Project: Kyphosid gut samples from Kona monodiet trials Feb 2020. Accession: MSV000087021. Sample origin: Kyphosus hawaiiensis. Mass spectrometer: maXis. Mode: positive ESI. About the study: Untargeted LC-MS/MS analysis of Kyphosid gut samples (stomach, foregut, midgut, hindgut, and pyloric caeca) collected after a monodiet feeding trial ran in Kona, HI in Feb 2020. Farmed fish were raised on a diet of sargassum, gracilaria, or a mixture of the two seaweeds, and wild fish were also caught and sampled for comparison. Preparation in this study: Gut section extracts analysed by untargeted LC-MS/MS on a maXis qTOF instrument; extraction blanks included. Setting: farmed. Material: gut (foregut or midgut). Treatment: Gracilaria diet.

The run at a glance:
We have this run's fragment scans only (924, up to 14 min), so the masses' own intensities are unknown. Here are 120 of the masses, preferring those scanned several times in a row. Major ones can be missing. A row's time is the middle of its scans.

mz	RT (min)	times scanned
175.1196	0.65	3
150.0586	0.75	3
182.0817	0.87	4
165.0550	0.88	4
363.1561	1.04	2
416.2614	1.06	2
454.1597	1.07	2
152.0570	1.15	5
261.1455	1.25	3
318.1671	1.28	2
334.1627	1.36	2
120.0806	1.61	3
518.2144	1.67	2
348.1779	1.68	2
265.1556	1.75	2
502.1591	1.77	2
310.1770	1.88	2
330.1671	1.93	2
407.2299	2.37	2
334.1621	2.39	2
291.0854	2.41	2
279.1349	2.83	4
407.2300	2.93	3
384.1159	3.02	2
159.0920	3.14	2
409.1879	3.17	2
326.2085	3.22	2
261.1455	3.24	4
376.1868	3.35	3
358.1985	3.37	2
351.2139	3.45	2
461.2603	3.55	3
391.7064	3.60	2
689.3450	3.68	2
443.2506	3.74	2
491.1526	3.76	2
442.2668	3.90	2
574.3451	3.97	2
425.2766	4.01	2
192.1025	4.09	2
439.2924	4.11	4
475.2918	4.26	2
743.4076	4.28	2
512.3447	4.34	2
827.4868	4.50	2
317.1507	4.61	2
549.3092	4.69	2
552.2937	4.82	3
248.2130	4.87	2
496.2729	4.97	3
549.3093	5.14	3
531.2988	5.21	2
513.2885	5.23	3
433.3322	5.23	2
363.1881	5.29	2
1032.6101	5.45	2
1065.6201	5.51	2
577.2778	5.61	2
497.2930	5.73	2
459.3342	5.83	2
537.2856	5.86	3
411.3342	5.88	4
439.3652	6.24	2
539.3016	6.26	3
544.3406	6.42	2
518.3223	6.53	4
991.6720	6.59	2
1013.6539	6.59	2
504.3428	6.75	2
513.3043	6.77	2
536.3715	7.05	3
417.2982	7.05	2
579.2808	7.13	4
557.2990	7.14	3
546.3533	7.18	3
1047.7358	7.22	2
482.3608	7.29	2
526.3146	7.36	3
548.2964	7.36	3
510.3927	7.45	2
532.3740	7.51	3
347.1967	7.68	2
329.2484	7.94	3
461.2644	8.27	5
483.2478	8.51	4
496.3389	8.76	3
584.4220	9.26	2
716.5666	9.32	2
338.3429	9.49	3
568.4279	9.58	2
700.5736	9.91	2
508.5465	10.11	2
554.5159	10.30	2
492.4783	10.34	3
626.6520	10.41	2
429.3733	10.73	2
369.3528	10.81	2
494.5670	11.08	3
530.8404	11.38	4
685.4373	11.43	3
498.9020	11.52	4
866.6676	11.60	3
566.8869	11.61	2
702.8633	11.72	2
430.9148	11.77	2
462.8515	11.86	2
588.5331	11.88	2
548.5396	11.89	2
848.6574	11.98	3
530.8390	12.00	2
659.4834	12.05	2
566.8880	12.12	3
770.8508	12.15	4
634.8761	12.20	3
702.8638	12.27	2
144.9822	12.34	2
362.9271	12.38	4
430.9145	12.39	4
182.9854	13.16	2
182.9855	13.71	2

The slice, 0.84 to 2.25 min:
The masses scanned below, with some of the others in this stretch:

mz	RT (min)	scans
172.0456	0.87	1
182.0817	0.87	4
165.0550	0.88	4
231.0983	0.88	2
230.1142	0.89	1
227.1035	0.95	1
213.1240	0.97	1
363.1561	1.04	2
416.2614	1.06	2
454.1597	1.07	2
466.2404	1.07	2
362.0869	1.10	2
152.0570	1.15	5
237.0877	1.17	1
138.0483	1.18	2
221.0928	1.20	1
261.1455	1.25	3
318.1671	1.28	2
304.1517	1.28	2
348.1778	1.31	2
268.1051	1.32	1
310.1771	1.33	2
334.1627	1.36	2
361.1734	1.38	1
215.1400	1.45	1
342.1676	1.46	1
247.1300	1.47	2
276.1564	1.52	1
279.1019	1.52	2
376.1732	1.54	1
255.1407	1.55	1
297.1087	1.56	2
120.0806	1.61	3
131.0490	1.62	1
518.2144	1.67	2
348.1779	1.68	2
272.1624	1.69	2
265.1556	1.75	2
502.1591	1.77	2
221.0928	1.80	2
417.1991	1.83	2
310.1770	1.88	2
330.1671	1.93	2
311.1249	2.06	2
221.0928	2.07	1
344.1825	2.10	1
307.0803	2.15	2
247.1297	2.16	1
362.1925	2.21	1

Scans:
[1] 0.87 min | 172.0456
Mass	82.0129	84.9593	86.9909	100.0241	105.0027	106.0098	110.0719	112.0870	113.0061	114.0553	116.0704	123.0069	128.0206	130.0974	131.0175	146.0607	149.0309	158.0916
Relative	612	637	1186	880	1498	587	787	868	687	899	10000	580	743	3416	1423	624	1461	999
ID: No confident formula. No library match.

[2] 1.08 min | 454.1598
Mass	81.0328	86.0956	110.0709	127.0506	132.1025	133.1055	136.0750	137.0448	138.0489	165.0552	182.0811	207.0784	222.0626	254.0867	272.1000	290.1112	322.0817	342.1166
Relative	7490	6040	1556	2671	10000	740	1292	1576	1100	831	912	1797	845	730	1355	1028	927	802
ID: By mass alone: 132.1025 C6H14NO2+, 110.0709 C5H8N3+, 86.0956 C5H12N+. No confident formula. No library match.

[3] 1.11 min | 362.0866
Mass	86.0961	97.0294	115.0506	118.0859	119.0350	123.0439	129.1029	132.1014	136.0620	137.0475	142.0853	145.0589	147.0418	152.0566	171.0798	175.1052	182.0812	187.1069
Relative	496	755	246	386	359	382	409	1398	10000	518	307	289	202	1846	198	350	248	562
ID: Ion C11H17N5O7P+, likely [M+H]+ of C11H16N5O7P; structure open. Confidence 0.75.
Peak assignments:
m/z 187.1069 C8H15N2O3+
m/z 152.0566 C5H6N5O+
m/z 136.0620 C5H6N5+
m/z 132.1014 C6H14NO2+
m/z 129.1029 C6H13N2O+
m/z 86.0961 C5H12N+

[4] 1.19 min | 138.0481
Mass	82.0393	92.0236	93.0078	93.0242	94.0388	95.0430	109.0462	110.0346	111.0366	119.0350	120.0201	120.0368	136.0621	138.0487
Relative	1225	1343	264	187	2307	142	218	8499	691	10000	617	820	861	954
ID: No confident formula. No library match.

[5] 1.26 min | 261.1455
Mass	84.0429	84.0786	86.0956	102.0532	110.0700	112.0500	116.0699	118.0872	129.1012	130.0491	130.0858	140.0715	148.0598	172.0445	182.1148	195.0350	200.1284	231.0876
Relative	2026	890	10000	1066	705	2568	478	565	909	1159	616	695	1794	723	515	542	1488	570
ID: Ion C11H21N2O5+, likely [M+H]+ of C11H20N2O5; structure open. Confidence 0.93. Class: Carboxylic acids and derivatives. This scan alone may not settle the call.
Peak assignments:
m/z 200.1284 C10H18NO3+ (loss of CH3NO2)
m/z 148.0598 C5H10NO4+
m/z 130.0858 C6H12NO2+
m/z 130.0491 C5H8NO3+
m/z 129.1012 C6H13N2O+
m/z 116.0699 C5H10NO2+
m/z 86.0956 C5H12N+

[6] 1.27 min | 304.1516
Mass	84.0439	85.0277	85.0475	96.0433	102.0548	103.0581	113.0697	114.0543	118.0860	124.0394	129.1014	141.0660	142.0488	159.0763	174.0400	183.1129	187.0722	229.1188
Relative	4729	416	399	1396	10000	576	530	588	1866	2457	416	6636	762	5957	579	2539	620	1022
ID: [M+H]+ of C12H21N3O6; a weak lead is Gly-Glu-Val, CC(C)C(NC(=O)C(CCC(=O)O)NC(=O)CN)C(=O)O or something close to it. Confidence 0.50.
Peak assignments:
m/z 229.1188 C10H17N2O4+ (loss of C2H5NO2)
m/z 187.0722 C7H11N2O4+
m/z 183.1129 C9H15N2O2+
m/z 174.0400 C6H8NO5+
m/z 159.0763 C6H11N2O3+
m/z 142.0488 C6H8NO3+
m/z 141.0660 C6H9N2O2+
m/z 129.1014 C6H13N2O+
m/z 124.0394 C6H6NO2+
m/z 118.0860 C5H12NO2+
m/z 114.0543 C5H8NO2+
m/z 102.0548 C4H8NO2+
m/z 96.0433 C5H6NO+
m/z 85.0277 C4H5O2+
m/z 84.0439 C4H6NO+

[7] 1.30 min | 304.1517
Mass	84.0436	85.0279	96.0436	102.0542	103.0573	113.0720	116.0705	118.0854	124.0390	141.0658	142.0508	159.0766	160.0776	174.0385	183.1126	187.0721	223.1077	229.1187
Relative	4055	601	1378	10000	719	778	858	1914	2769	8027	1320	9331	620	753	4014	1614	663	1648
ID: [M+H]+ of C12H21N3O6; a weak lead is Gly-Glu-Val, CC(C)C(NC(=O)C(CCC(=O)O)NC(=O)CN)C(=O)O or something close to it. Confidence 0.50.
Peak assignments:
m/z 229.1187 C10H17N2O4+ (loss of C2H5NO2)
m/z 223.1077 C11H15N2O3+
m/z 187.0721 C7H11N2O4+
m/z 183.1126 C9H15N2O2+
m/z 174.0385 C6H8NO5+
m/z 159.0766 C6H11N2O3+
m/z 141.0658 C6H9N2O2+
m/z 124.0390 C6H6NO2+
m/z 118.0854 C5H12NO2+
m/z 116.0705 C5H10NO2+
m/z 102.0542 C4H8NO2+
m/z 96.0436 C5H6NO+
m/z 85.0279 C4H5O2+
m/z 84.0436 C4H6NO+

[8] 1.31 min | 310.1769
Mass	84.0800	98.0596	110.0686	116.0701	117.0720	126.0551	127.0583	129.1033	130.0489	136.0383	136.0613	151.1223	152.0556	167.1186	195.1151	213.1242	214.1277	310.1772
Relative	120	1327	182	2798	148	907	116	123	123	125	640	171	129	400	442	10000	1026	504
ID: [M+H]+ of C15H23N3O4; a weak lead is Pro-Pro-Pro, O=C(O)C1CCCN1C(=O)C1CCCN1C(=O)C1CCCN1 or something close to it. This scan alone may not settle the call. Confidence 0.61.
Peak assignments:
m/z 310.1772 C15H24N3O4+ (precursor)
m/z 213.1242 C10H17N2O3+ (loss of C5H7NO)
m/z 126.0551 C6H8NO2+
m/z 116.0701 C5H10NO2+
m/z 98.0596 C5H8NO+

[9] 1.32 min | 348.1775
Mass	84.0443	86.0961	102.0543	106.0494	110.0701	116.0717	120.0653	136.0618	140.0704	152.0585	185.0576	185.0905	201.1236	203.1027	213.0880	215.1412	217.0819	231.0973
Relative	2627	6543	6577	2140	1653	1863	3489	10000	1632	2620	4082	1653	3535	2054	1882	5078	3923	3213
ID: Best ion formula, uncertain: C14H26N3O7+. The call may need more than this one scan. Confidence 0.53.
Peak assignments:
m/z 231.0973 C9H15N2O5+
m/z 217.0819 C8H13N2O5+
m/z 215.1412 C13H17N3+•
m/z 213.0880 C9H13N2O4+
m/z 203.1027 C8H15N2O4+
m/z 201.1236 C9H17N2O3+
m/z 185.0576 C10H7N3O+•
m/z 152.0585 C7H8N2O2+•
m/z 140.0704 C7H10NO2+
m/z 120.0653 C4H10NO3+
m/z 106.0494 C3H8NO3+
m/z 102.0543 C4H8NO2+
m/z 86.0961 C5H12N+
m/z 84.0443 C4H6NO+
Chance of each structure for C14H25N3O7 [M+H]+:
Thr-Glu-Val, CC(C)C(NC(=O)C(CCC(=O)O)NC(=O)C(N)C(C)O)C(=O)O, p=0.17
something else, p=0.83

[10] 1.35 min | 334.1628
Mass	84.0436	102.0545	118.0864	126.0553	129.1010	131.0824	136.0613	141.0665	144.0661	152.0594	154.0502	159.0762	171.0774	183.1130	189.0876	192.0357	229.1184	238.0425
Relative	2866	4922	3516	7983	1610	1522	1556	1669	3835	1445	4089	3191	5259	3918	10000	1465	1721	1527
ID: [M+H]+ of C13H23N3O7; a weak lead is Ser-Glu-Val, CC(C)C(NC(=O)C(CCC(=O)O)NC(=O)C(N)CO)C(=O)O or something close to it. Confidence 0.53.
Peak assignments:
m/z 229.1184 C10H17N2O4+
m/z 189.0876 C7H13N2O4+
m/z 183.1130 C9H15N2O2+
m/z 159.0762 C6H11N2O3+
m/z 154.0502 C7H8NO3+
m/z 144.0661 C6H10NO3+
m/z 141.0665 C6H9N2O2+
m/z 126.0553 C6H8NO2+
m/z 118.0864 C5H12NO2+
m/z 102.0545 C4H8NO2+
m/z 84.0436 C4H6NO+

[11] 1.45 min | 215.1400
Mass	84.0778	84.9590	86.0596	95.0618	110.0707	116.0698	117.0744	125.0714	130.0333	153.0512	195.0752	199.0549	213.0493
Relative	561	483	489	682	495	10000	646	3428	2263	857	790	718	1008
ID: Best ion formula, uncertain: C10H19N2O3+. The call may need more than this one scan. Confidence 0.81.
Peak assignments:
m/z 125.0714 C6H9N2O+ (loss of C4H10O2)
m/z 116.0698 C5H10NO2+ (loss of C5H9NO)
m/z 86.0596 C4H8NO+
Chance of each structure for C10H18N2O3 [M+H]+:
Valylproline, CC(C)C(N)C(=O)N1CCCC1C(=O)O, p=0.18
something else, p=0.82

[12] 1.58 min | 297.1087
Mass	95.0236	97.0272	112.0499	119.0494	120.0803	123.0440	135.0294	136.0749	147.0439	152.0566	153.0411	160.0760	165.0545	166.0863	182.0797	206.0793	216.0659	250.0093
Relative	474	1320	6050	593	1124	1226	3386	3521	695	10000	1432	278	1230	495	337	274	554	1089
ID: Ion formula C13H17N2O6+; adduct and structure open. This scan alone may not settle the call.

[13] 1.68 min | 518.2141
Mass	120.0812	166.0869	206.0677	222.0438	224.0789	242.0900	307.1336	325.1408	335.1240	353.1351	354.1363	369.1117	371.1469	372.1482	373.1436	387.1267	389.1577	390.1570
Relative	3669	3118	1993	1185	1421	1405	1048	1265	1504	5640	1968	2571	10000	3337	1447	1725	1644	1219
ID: By mass alone: 166.0869 C9H12NO2+, 120.0812 C8H10N+. No confident formula. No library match.

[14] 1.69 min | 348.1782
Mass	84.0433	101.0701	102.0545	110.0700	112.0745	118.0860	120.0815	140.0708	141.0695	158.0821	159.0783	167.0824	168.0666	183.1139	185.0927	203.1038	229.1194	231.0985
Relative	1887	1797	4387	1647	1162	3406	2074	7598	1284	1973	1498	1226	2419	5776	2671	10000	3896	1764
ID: Ion C14H26N3O7+, likely [M+H]+ of C14H25N3O7; structure open. Confidence 0.94.
Peak assignments:
m/z 231.0985 C9H15N2O5+
m/z 229.1194 C10H17N2O4+
m/z 185.0927 C8H13N2O3+
m/z 159.0783 C9H9N3+•
m/z 141.0695 C11H9+
m/z 140.0708 C7H10NO2+
m/z 120.0815 C8H10N+
m/z 118.0860 C5H12NO2+
m/z 102.0545 C4H8NO2+
m/z 101.0701 C4H9N2O+
Chance of each structure for C14H25N3O7 [M+H]+:
Thr-Glu-Val, CC(C)C(NC(=O)C(CCC(=O)O)NC(=O)C(N)C(C)O)C(=O)O, p=0.46
Val-Glu-Thr, CC(C)C(N)C(=O)NC(CCC(=O)O)C(=O)NC(C(=O)O)C(C)O, p=0.04
something else, p=0.50

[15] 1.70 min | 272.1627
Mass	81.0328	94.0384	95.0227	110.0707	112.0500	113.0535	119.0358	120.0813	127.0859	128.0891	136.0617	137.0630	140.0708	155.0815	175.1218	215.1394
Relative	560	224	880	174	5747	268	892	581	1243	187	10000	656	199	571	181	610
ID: By mass alone: 120.0813 C8H10N+. No confident formula. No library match.

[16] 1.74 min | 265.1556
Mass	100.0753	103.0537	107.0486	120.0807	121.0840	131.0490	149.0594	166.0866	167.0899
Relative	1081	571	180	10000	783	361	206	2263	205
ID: [M+H]+ of C14H20N2O3; a weak lead is 2-(5-aminopentanoylamino)-3-phenylpropanoic acid, NCCCCC(=O)NC(Cc1ccccc1)C(=O)O or something close to it. Confidence 0.52. Class: Carboxylic acids and derivatives.
Peak assignments:
m/z 166.0866 C9H12NO2+ (loss of C5H9NO)
m/z 120.0807 C8H10N+
m/z 103.0537 C8H7+
m/z 100.0753 C5H10NO+
Chance of each structure for C14H20N2O3 [M+H]+:
2-(5-aminopentanoylamino)-3-phenylpropanoic acid, NCCCCC(=O)NC(Cc1ccccc1)C(=O)O, p=0.24
2-(4-aminopentanoylamino)-3-phenylpropanoic acid, CC(N)CCC(=O)NC(Cc1ccccc1)C(=O)O, p=0.11
2-[(4-amino-2-methylbutanoyl)amino]-3-phenylpropanoic acid, CC(CCN)C(=O)NC(Cc1ccccc1)C(=O)O, p=0.04
something else, p=0.61

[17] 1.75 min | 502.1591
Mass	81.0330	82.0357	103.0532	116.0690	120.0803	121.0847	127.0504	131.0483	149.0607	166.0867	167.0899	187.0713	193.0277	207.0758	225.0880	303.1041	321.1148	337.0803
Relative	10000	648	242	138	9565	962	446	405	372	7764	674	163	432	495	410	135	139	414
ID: By mass alone: 120.0803 C8H10N+. Formula candidates: C20H29N3O10P+ 0.12. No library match.

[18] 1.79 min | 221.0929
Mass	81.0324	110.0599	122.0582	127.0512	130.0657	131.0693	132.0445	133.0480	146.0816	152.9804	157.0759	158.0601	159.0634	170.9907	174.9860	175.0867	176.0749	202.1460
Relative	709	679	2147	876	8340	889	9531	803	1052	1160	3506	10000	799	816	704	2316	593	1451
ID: Tentatively Oxindolylalanine, NC(CC1C(=O)Nc2ccccc21)C(=O)O (C11H12N2O3, [M+H]+). Confidence 0.53.
Peak assignments:
m/z 175.0867 C10H11N2O+ (loss of CH2O2)
m/z 158.0601 C10H8NO+ (loss of CH5NO2)
m/z 157.0759 C10H9N2+ (loss of CH2O2 + H2O)
m/z 132.0445 C8H6NO+ (loss of C3H7NO2)
m/z 130.0657 C9H8N+ (loss of C2H5NO3)
m/z 110.0599 C6H8NO+
m/z 81.0324 C5H5O+
Chance of each structure for C11H12N2O3 [M+H]+:
Oxindolylalanine, NC(CC1C(=O)Nc2ccccc21)C(=O)O, p=0.53
2-amino-3-(3-hydroxyindol-3-yl)propanoic acid, NC(CC1(O)C=Nc2ccccc21)C(=O)O, p=0.03
NC1CC2(O)C(O)c3ccccc3N2C1=O (in silico), p=0.03
something else, p=0.41

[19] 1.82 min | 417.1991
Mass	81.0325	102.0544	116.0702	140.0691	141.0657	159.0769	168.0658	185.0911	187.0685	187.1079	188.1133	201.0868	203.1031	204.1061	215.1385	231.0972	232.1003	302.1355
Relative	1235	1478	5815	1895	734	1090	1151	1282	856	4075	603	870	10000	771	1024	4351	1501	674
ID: By mass alone: 168.0658 C8H10NO3+, 141.0657 C6H9N2O2+, 116.0702 C5H10NO2+, 102.0544 C4H8NO2+. No confident formula. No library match.

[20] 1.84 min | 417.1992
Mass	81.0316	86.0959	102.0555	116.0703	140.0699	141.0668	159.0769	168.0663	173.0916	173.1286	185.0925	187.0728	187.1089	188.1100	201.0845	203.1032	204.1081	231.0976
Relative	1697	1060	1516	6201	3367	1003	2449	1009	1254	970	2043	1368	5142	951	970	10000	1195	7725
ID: By mass alone: 173.0916 C7H13N2O3+, 168.0663 C8H10NO3+, 116.0703 C5H10NO2+, 102.0555 C4H8NO2+, 86.0959 C5H12N+. No confident formula. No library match.

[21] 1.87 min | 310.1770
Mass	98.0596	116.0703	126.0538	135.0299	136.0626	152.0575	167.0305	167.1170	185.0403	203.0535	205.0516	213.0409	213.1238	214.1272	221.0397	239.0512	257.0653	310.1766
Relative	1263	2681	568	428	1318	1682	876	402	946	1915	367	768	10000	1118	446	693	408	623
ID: Ion C15H24N3O4+, likely [M+H]+ of C15H23N3O4; structure open. This scan alone may not settle the call. Confidence 0.72.
Peak assignments:
m/z 310.1766 C15H24N3O4+ (precursor)
m/z 213.1238 C10H17N2O3+ (loss of C5H7NO)
m/z 167.1170 C9H15N2O+
m/z 152.0575 C7H8N2O2+•
m/z 136.0626 C7H8N2O+•
m/z 116.0703 C5H10NO2+
m/z 98.0596 C5H8NO+
Chance of each structure for C15H23N3O4 [M+H]+:
Pro-Pro-Pro, O=C(O)C1CCCN1C(=O)C1CCCN1C(=O)C1CCCN1, p=0.29
CC(O)C1C(=O)N2CCCC2C(=O)N2CCCC2C(=O)N1C (in silico), p=0.03
something else, p=0.68

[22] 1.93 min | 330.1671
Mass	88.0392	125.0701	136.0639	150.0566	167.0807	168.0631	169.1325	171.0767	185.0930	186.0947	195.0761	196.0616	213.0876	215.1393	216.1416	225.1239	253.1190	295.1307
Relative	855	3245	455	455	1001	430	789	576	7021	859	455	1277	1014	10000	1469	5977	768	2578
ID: Likely Asp-Pro-Val, CC(C)C(NC(=O)C1CCCN1C(=O)C(N)CC(=O)O)C(=O)O or a close isomer (C14H23N3O6, [M+H]+). Confidence 0.76.
Peak assignments:
m/z 253.1190 C12H17N2O4+ (loss of C2H7NO2)
m/z 225.1239 C11H17N2O3+
m/z 215.1393 C10H19N2O3+
m/z 213.0876 C9H13N2O4+
m/z 195.0761 C9H11N2O3+
m/z 185.0930 C8H13N2O3+
m/z 171.0767 C7H11N2O3+
m/z 169.1325 C9H17N2O+
m/z 167.0807 C8H11N2O2+
m/z 125.0701 C6H9N2O+
m/z 88.0392 C3H6NO2+

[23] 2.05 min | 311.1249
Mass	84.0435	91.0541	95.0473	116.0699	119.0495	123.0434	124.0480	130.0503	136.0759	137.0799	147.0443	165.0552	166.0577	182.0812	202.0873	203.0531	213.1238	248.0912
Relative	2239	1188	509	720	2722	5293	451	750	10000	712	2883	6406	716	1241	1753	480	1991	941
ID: [M+H]+, C14H18N2O6, NC(CCC(=O)NC(Cc1ccc(O)cc1)C(=O)O)C(=O)O, Glutamyltyrosine [level 2]. (Carboxylic acids and derivatives).
Peak assignments:
m/z 248.0912 C13H14NO4+ (loss of CH5NO2)
m/z 182.0812 C9H12NO3+ (*NC(Cc1ccc(O)cc1)C(=O)O)
m/z 165.0552 C9H9O3+ (*C(Cc1ccc(O)cc1)C(=O)O)
m/z 147.0443 C9H7O2+
m/z 136.0759 C8H10NO+ tyrosine immonium
m/z 130.0503 C5H8NO3+ (*C(=O)CCC(N)C(=O)O)
m/z 123.0434 C7H7O2+
m/z 119.0495 C8H7O+
m/z 91.0541 C7H7+ benzyl/tropylium
m/z 84.0435 C4H6NO+

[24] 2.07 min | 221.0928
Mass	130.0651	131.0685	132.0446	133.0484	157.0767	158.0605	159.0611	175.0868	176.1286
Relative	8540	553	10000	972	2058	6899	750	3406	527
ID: Ion C11H13N2O3+, likely [M+H]+ of C11H12N2O3; structure open. Confidence 0.98. Class: Indoles and derivatives.
Peak assignments:
m/z 175.0868 C10H11N2O+ (loss of CH2O2)
m/z 158.0605 C10H8NO+ (loss of CH5NO2)
m/z 157.0767 C10H9N2+ (loss of CH2O2 + H2O)
m/z 132.0446 C8H6NO+ (loss of C3H7NO2)
m/z 130.0651 C9H8N+ (loss of C2H5NO3)
Chance of each structure for C11H12N2O3 [M+H]+:
Oxindolylalanine, NC(CC1C(=O)Nc2ccccc21)C(=O)O, p=0.22
2-amino-3-(3-hydroxyindol-3-yl)propanoic acid, NC(CC1(O)C=Nc2ccccc21)C(=O)O, p=0.05
2-(3-amino-2-oxo-3,4-dihydro-1H-quinolin-4-yl)acetic acid, NC1C(=O)Nc2ccccc2C1CC(=O)O, p=0.04
NC1CC2(O)C(O)c3ccccc3N2C1=O (in silico), p=0.03
something else, p=0.66

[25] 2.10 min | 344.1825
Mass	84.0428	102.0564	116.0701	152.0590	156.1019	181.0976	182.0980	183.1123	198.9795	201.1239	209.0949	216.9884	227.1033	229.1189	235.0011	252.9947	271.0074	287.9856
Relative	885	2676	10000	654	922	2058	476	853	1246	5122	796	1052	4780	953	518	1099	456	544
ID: [M+H]+ of C15H25N3O6; a weak lead is Glu-Val-Pro, CC(C)C(NC(=O)C(N)CCC(=O)O)C(=O)N1CCCC1C(=O)O or something close to it. Confidence 0.54. Class: Carboxylic acids and derivatives.
Peak assignments:
m/z 229.1189 C10H17N2O4+
m/z 227.1033 C10H15N2O4+
m/z 201.1239 C9H17N2O3+
m/z 183.1123 C9H15N2O2+
m/z 181.0976 C9H13N2O2+
m/z 156.1019 C8H14NO2+
m/z 116.0701 C5H10NO2+

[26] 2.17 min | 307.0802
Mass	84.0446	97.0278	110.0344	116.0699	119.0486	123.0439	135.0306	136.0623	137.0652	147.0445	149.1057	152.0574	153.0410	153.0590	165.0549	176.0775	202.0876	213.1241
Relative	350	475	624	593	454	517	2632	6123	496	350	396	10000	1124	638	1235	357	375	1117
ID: By mass alone: 116.0699 C5H10NO2+, 110.0344 C4H4N3O+. No confident formula. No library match.

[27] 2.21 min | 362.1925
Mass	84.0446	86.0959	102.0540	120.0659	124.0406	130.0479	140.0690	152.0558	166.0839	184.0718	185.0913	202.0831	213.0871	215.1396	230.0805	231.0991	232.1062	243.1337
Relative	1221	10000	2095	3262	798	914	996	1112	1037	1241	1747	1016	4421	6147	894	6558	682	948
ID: Ion C15H28N3O7+, likely [M+H]+ of C15H27N3O7; structure open. Confidence 0.97. Class: Polypeptides.
Peak assignments:
m/z 243.1337 C11H19N2O4+
m/z 231.0991 C12H13N3O2+•
m/z 230.0805 C13H12NO3+
m/z 215.1396 C10H19N2O3+
m/z 213.0871 C9H13N2O4+
m/z 185.0913 C8H13N2O3+
m/z 184.0718 C7H10N3O3+
m/z 152.0558 C4H10NO5+
m/z 120.0659 C4H10NO3+
m/z 102.0540 C4H8NO2+
m/z 86.0959 C5H12N+
m/z 84.0446 C4H6NO+

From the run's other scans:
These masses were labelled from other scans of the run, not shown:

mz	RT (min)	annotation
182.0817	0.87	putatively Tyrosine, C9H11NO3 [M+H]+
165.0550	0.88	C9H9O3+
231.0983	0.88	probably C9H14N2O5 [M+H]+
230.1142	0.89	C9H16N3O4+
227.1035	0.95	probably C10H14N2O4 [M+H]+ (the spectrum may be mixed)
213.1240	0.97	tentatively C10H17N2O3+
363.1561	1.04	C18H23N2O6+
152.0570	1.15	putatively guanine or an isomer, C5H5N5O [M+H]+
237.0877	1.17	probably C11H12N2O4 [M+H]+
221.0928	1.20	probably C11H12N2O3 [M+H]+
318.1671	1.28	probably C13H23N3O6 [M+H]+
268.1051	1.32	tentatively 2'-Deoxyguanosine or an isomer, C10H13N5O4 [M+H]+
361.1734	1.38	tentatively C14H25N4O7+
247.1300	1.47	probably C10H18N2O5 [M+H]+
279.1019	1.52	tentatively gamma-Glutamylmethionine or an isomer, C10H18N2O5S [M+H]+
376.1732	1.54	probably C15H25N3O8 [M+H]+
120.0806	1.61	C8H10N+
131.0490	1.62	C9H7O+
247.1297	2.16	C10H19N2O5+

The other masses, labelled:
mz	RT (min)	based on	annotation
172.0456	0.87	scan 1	unknown
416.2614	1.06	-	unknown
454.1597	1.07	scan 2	unknown
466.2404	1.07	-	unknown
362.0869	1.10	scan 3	probably C11H16N5O7P [M+H]+
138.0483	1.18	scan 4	unknown
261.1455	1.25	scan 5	probably C11H20N2O5 [M+H]+
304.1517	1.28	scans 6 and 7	tentatively Gly-Glu-Val or an isomer, C12H21N3O6 [M+H]+
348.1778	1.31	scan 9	tentatively C14H26N3O7+
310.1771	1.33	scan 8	tentatively Pro-Pro-Pro or an isomer, C15H23N3O4 [M+H]+
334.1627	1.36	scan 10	tentatively Ser-Glu-Val or an isomer, C13H23N3O7 [M+H]+
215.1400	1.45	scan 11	tentatively C10H19N2O3+
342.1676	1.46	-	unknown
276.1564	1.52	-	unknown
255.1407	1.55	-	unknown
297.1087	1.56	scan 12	probably C13H17N2O6+
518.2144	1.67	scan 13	unknown
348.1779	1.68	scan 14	probably C14H25N3O7 [M+H]+
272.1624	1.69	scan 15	unknown
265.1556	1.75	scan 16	tentatively 2-(5-aminopentanoylamino)-3-phenylpropanoic acid or an isomer, C14H20N2O3 [M+H]+
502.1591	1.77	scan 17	unknown
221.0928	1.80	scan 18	tentatively Oxindolylalanine, C11H12N2O3 [M+H]+
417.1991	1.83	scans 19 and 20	unknown
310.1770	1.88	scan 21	probably C15H23N3O4 [M+H]+
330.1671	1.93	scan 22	likely Asp-Pro-Val or an isomer, C14H23N3O6 [M+H]+
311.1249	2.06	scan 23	putatively Glutamyltyrosine, C14H18N2O6 [M+H]+
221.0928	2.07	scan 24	probably C11H12N2O3 [M+H]+
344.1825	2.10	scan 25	tentatively Glu-Val-Pro or an isomer, C15H25N3O6 [M+H]+
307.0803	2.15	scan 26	unknown
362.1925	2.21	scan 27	probably C15H27N3O7 [M+H]+